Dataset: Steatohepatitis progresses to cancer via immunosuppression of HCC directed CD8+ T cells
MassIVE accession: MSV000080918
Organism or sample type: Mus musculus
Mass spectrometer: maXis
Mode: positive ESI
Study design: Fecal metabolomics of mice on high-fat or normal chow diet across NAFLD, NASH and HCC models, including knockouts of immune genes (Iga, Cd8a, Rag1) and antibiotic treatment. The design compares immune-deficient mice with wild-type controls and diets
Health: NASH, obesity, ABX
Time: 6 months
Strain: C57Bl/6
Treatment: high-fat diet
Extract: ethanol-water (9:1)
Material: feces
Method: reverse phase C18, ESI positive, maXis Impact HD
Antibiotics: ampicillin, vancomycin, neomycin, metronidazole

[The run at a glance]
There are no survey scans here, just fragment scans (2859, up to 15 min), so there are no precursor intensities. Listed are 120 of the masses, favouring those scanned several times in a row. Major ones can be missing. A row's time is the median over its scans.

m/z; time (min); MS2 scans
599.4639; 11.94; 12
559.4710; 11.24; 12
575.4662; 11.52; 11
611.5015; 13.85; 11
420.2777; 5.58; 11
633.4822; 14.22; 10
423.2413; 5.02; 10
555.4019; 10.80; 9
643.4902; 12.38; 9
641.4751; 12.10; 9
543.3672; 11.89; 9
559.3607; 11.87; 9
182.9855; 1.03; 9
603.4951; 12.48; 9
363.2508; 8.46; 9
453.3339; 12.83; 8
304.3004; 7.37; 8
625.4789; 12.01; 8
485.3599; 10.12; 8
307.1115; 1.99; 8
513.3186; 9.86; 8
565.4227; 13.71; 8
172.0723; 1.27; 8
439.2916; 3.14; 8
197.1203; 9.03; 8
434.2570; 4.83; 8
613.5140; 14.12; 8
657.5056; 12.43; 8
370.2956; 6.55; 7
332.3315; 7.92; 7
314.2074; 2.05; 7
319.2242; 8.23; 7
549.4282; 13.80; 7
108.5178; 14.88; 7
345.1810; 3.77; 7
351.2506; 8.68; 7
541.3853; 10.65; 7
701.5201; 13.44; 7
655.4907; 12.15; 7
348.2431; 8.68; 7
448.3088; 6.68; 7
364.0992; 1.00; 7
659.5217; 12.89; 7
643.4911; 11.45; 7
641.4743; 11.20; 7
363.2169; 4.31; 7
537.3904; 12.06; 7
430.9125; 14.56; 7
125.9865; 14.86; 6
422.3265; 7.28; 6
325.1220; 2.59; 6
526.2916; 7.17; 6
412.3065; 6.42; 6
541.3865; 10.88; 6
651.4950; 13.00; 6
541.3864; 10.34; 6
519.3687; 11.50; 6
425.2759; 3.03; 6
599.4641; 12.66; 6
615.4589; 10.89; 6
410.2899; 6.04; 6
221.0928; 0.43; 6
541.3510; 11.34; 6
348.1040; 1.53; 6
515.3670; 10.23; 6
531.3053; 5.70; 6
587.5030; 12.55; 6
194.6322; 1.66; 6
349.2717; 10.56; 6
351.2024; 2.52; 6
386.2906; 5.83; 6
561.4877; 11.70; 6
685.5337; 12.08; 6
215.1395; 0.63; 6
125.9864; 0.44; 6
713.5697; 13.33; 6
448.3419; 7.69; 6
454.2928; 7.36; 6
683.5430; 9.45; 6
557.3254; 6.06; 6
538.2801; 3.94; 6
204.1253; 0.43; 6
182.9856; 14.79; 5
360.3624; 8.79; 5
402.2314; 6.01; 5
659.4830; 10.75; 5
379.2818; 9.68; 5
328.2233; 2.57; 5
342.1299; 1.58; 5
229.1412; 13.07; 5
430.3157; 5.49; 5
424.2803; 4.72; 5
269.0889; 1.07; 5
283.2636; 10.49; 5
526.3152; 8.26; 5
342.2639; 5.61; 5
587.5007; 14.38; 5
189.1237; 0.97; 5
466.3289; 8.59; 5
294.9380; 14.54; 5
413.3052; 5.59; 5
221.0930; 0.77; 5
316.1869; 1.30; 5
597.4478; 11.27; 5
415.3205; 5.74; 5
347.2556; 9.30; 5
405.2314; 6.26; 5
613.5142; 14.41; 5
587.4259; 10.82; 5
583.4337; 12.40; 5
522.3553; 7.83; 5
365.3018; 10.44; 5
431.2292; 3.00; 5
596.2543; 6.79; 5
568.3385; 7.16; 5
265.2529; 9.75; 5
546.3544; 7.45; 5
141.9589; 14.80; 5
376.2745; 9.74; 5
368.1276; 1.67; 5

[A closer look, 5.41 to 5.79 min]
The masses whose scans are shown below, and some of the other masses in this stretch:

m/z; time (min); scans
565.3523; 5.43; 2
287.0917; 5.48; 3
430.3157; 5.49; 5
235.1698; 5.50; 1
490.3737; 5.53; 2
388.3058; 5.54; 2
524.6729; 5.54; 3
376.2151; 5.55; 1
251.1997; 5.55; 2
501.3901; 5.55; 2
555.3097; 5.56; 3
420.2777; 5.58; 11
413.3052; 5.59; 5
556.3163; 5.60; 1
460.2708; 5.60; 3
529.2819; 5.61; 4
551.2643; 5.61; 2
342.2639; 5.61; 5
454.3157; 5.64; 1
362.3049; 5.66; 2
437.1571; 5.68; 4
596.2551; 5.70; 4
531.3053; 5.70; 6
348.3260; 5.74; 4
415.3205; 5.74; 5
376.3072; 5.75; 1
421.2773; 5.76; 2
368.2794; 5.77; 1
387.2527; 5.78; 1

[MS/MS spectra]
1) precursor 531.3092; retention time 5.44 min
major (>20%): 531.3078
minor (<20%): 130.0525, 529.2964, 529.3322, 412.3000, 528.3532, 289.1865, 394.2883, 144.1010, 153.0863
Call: Unassigned.

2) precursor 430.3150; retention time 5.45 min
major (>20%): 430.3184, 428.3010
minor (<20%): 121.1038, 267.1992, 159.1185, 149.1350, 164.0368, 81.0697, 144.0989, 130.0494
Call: Tentative composition C23H44NO6+. This scan alone may not settle the call.

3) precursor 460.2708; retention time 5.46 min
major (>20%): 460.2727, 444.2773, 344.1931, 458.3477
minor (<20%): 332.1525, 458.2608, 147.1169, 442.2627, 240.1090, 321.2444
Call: Tentative composition C27H34N5O2+.

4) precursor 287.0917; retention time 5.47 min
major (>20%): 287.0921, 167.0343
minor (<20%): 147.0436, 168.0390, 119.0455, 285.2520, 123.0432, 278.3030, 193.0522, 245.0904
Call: Tentatively Sakuranetin, COc1cc(O)c2c(c1)OC(c1ccc(O)cc1)CC2=O or a related isomer (C16H14O5, [M+H]+). This scan alone may not settle the call.
Ranked candidates for C16H14O5 [M+H]+:
- Sakuranetin, COc1cc(O)c2c(c1)OC(c1ccc(O)cc1)CC2=O, p=0.23
- Poriol, Cc1c(O)cc2c(c1O)C(=O)CC(c1ccc(O)cc1)O2, p=0.04
- COc1cc(O)c2c(c1)C(=O)CC(c1ccc(O)cc1)O2, p=0.03
- COc1cc(O)cc2c1C(=O)CC(c1ccc(O)cc1)O2, p=0.03
- not listed, p=0.67
Peak assignments:
- m/z 123.0432 C7H7O2+
- m/z 147.0436 C9H7O2+
- m/z 167.0343 C8H7O4+
- m/z 287.0921 C16H15O5+ (precursor)

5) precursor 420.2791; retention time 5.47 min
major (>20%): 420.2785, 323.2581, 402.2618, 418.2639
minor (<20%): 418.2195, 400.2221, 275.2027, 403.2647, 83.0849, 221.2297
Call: Tentative composition C21H42NO5S+. This scan alone may not settle the call.

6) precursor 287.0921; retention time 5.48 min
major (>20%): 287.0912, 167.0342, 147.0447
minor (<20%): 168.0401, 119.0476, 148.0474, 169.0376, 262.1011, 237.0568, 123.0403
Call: Tentatively Sakuranetin, COc1cc(O)c2c(c1)OC(c1ccc(O)cc1)CC2=O or a related isomer (C16H14O5, [M+H]+). This scan alone may not settle the call.
Ranked candidates for C16H14O5 [M+H]+:
- Sakuranetin, COc1cc(O)c2c(c1)OC(c1ccc(O)cc1)CC2=O, p=0.23
- Poriol, Cc1c(O)cc2c(c1O)C(=O)CC(c1ccc(O)cc1)O2, p=0.04
- COc1cc(O)c2c(c1)C(=O)CC(c1ccc(O)cc1)O2, p=0.03
- COc1cc(O)cc2c1C(=O)CC(c1ccc(O)cc1)O2, p=0.03
- not listed, p=0.67
Peak assignments:
- m/z 147.0447 C9H7O2+
- m/z 167.0342 C8H7O4+
- m/z 287.0912 C16H15O5+ (precursor)

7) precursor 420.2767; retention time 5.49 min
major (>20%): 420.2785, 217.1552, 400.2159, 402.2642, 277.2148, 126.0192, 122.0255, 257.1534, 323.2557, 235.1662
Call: Tentative composition C21H42NO5S+. This scan alone may not settle the call.

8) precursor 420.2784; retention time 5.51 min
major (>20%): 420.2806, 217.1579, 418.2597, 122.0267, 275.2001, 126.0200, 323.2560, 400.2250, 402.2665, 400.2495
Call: Unknown.

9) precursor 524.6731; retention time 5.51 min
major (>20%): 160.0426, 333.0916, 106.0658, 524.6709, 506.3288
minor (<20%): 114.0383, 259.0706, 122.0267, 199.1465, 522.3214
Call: Small ions: 106.0658 C7H8N+.

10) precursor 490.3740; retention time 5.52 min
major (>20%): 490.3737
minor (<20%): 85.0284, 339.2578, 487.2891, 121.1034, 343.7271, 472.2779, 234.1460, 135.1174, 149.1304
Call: Tentative composition C26H52NO7+.

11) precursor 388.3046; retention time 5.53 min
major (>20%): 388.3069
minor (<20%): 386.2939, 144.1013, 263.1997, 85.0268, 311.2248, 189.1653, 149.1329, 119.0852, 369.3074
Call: Small ions: 149.1329 C11H17+, 119.0852 C9H11+.

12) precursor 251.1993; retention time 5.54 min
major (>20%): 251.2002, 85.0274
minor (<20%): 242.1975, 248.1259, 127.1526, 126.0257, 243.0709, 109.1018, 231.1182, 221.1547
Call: Small ions: 109.1018 C8H13+.

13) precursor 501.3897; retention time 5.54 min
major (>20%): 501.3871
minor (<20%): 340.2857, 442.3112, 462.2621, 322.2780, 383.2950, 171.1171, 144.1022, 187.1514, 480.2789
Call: Small ions: 171.1171 C13H15+, 144.1022 C7H14NO2+.

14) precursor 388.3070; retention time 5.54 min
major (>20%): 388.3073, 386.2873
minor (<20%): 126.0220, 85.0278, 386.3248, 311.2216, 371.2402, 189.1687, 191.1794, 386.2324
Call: Unknown.

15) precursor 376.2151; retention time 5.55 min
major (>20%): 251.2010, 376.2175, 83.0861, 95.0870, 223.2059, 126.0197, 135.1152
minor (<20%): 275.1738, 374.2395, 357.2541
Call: Tentative composition C18H34NO5S+.

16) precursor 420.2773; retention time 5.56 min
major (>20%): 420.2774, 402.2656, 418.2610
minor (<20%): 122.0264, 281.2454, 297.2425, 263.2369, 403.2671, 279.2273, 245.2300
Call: C21H42NO5S+; most likely C21H41NO5S as [M+H]+. No structure assigned.

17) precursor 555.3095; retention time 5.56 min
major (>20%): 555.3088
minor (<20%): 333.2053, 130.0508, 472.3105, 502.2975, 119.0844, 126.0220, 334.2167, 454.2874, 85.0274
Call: Unknown.

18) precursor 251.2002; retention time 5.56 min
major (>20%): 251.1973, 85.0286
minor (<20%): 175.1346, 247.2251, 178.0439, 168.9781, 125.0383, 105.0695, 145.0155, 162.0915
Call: Small ions: 105.0695 C8H9+, 85.0286 C4H5O2+.

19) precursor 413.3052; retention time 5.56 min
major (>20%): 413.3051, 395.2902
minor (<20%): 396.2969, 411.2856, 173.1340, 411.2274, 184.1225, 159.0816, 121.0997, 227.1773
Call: C27H41O3+; most likely C27H40O3 as [M+H]+. No structure assigned.

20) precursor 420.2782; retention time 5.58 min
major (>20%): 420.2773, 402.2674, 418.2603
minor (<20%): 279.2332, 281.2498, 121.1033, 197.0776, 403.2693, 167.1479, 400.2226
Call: Tentative composition C21H42NO5S+. This scan alone may not settle the call.

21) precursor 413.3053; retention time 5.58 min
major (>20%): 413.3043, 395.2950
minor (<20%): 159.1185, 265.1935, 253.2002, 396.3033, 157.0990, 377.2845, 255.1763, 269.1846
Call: The ion is C27H41O3+.

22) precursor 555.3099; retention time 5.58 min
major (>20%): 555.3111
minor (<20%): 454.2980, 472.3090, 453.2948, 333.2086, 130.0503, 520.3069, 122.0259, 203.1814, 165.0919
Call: Small ions: 130.0503 C5H8NO3+.

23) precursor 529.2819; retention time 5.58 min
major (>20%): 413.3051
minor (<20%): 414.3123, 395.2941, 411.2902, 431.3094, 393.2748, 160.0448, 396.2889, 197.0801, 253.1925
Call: Tentative composition C27H45O8S+. This scan alone may not settle the call.

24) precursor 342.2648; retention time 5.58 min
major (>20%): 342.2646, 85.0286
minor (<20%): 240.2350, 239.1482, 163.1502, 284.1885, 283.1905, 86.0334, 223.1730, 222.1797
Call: The ion is C19H36NO4+. This scan alone may not settle the call.

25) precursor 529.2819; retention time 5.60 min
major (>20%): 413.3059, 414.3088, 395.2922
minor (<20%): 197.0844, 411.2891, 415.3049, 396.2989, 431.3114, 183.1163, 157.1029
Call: The ion is C27H45O8S+. This scan alone may not settle the call.

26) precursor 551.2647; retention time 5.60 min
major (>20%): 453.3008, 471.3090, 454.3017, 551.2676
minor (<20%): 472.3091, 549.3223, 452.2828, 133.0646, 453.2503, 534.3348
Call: Tentative composition C27H44NaO8S+. This ion alone may not settle the call.

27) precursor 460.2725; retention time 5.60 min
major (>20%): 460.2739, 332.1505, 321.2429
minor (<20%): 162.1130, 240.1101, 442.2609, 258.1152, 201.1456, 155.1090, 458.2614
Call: Small ions: 162.1130 C7H16NO3+.

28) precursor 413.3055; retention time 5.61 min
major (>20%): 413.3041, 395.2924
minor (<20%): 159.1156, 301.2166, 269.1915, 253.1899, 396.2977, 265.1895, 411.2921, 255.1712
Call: C27H41O3+; most likely C27H40O3 as [M+H]+. No structure assigned.

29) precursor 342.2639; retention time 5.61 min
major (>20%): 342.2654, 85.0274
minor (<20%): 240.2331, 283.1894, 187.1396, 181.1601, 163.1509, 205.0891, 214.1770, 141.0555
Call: Tentative composition C19H36NO4+. Likely class: Fatty Acyls.
Peak assignments:
- m/z 85.0274 C4H5O2+
- m/z 141.0555 C7H9O3+
- m/z 240.2331 C15H30NO+
- m/z 342.2654 C19H36NO4+ (precursor)

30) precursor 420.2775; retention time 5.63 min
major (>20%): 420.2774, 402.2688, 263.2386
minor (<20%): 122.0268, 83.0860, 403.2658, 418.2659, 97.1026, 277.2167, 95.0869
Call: Tentative composition C21H42NO5S+.
Peak assignments:
- m/z 83.0860 C6H11+
- m/z 122.0268 C3H8NO2S+
- m/z 277.2167 C18H29O2+
- m/z 402.2688 C21H40NO4S+ loss of H2O
- m/z 420.2774 C21H42NO5S+ (precursor)

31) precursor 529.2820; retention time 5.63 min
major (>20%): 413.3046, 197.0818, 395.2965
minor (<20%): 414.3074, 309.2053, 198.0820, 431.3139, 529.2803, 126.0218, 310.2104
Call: The ion is C27H45O8S+. This scan alone may not settle the call.

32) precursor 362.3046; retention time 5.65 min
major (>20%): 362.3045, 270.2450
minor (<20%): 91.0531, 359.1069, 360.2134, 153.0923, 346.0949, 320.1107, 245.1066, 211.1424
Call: Tentative composition C23H40NO2+. This scan alone may not settle the call.

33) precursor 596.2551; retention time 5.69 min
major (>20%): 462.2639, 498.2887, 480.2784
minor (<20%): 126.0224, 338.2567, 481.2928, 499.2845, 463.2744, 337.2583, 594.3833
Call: Tentatively 3-Sulfocholyltaurine, CC(CCC(=O)NCCS(=O)(=O)O)C1CCC2C3C(O)CC4CC(OS(=O)(=O)O)CCC4(C)C3CC(O)C12C or a related isomer (C26H45NO10S2, [M+H]+). Likely class: Steroids and steroid derivatives.
Ranked candidates for C26H45NO10S2 [M+H]+:
- 3-Sulfocholyltaurine, CC(CCC(=O)NCCS(=O)(=O)O)C1CCC2C3C(O)CC4CC(OS(=O)(=O)O)CCC4(C)C3CC(O)C12C, p=0.32
- CC(CCC(=O)NCCS(=O)(=O)O)C1CCC2C3C(OS(=O)(=O)O)CC4CC(O)CCC4(C)C3CC(O)C12C, p=0.07
- CC(CCC(=O)NCCS(=O)(=O)O)C1CCC2C3C(OS(=O)(=O)O)C(O)C4CC(O)CCC4(C)C3CCC12C, p=0.03
- not listed, p=0.58
Peak assignments:
- m/z 126.0224 C2H8NO3S+
- m/z 337.2583 C17H37O6+
- m/z 463.2744 C23H43O7S+
- m/z 498.2887 C26H44NO6S+ loss of H2O4S

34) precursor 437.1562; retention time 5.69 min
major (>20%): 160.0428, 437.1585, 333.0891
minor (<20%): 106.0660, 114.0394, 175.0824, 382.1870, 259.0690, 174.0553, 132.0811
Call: Small ions: 132.0811 C9H10N+.

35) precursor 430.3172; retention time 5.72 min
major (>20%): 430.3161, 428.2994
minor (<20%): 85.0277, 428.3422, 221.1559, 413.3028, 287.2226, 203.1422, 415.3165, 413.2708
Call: Tentative composition C23H44NO6+. This scan alone may not settle the call.

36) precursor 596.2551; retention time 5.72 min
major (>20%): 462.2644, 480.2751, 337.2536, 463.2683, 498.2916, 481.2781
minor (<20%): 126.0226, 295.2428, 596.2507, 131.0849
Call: Tentatively 3-Sulfocholyltaurine, CC(CCC(=O)NCCS(=O)(=O)O)C1CCC2C3C(O)CC4CC(OS(=O)(=O)O)CCC4(C)C3CC(O)C12C or a related isomer (C26H45NO10S2, [M+H]+). Likely class: Steroids and steroid derivatives.
Ranked candidates for C26H45NO10S2 [M+H]+:
- 3-Sulfocholyltaurine, CC(CCC(=O)NCCS(=O)(=O)O)C1CCC2C3C(O)CC4CC(OS(=O)(=O)O)CCC4(C)C3CC(O)C12C, p=0.32
- CC(CCC(=O)NCCS(=O)(=O)O)C1CCC2C3C(OS(=O)(=O)O)CC4CC(O)CCC4(C)C3CC(O)C12C, p=0.07
- CC(CCC(=O)NCCS(=O)(=O)O)C1CCC2C3C(OS(=O)(=O)O)C(O)C4CC(O)CCC4(C)C3CCC12C, p=0.03
- not listed, p=0.58
Peak assignments:
- m/z 126.0226 C2H8NO3S+
- m/z 131.0849 C10H11+
- m/z 295.2428 C22H31+
- m/z 337.2536 C24H33O+
- m/z 596.2507 C26H46NO10S2+ (precursor)

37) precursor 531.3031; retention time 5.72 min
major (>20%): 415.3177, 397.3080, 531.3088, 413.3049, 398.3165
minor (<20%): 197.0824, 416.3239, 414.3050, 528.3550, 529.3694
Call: No annotation.

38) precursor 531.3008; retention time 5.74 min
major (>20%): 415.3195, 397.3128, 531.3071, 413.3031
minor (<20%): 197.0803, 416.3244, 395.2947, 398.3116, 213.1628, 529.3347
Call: The ion is C27H47O8S+. Much of the strong signal is not assigned to this ion.

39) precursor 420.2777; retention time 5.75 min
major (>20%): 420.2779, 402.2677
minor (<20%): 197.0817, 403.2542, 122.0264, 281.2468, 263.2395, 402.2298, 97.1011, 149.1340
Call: Tentative composition C21H42NO5S+.
Peak assignments:
- m/z 97.1011 C7H13+
- m/z 122.0264 C3H8NO2S+
- m/z 197.0817 C10H13O4+
- m/z 281.2468 C18H33O2+
- m/z 402.2677 C21H40NO4S+ loss of H2O
- m/z 420.2779 C21H42NO5S+ (precursor)

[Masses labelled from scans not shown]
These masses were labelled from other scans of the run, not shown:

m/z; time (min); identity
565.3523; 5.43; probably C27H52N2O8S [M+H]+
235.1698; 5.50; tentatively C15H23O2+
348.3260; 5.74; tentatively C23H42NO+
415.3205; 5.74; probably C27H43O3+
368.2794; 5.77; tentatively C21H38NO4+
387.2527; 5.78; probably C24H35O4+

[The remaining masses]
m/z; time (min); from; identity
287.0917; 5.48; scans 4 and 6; tentatively Sakuranetin or an isomer, C16H14O5 [M+H]+
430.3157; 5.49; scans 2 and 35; tentatively C23H44NO6+
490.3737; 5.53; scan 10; tentatively C26H52NO7+
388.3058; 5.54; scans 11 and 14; no label
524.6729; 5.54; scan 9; no label
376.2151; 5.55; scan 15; tentatively C18H34NO5S+
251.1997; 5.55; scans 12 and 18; no label
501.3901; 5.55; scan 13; no label
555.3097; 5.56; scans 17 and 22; no label
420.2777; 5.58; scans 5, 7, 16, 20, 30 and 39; probably C21H41NO5S [M+H]+
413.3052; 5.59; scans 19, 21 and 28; probably C27H40O3 [M+H]+
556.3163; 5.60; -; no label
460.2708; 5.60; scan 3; tentatively C27H34N5O2+
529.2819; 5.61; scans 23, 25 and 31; tentatively C27H45O8S+
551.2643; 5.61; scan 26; tentatively C27H44NaO8S+
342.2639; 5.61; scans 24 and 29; probably C19H36NO4+
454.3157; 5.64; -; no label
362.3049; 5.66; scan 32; tentatively C23H40NO2+
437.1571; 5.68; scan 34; no label
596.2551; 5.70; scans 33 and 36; tentatively 3-Sulfocholyltaurine or an isomer, C26H45NO10S2 [M+H]+
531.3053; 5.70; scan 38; probably C27H47O8S+ (the spectrum may be mixed)
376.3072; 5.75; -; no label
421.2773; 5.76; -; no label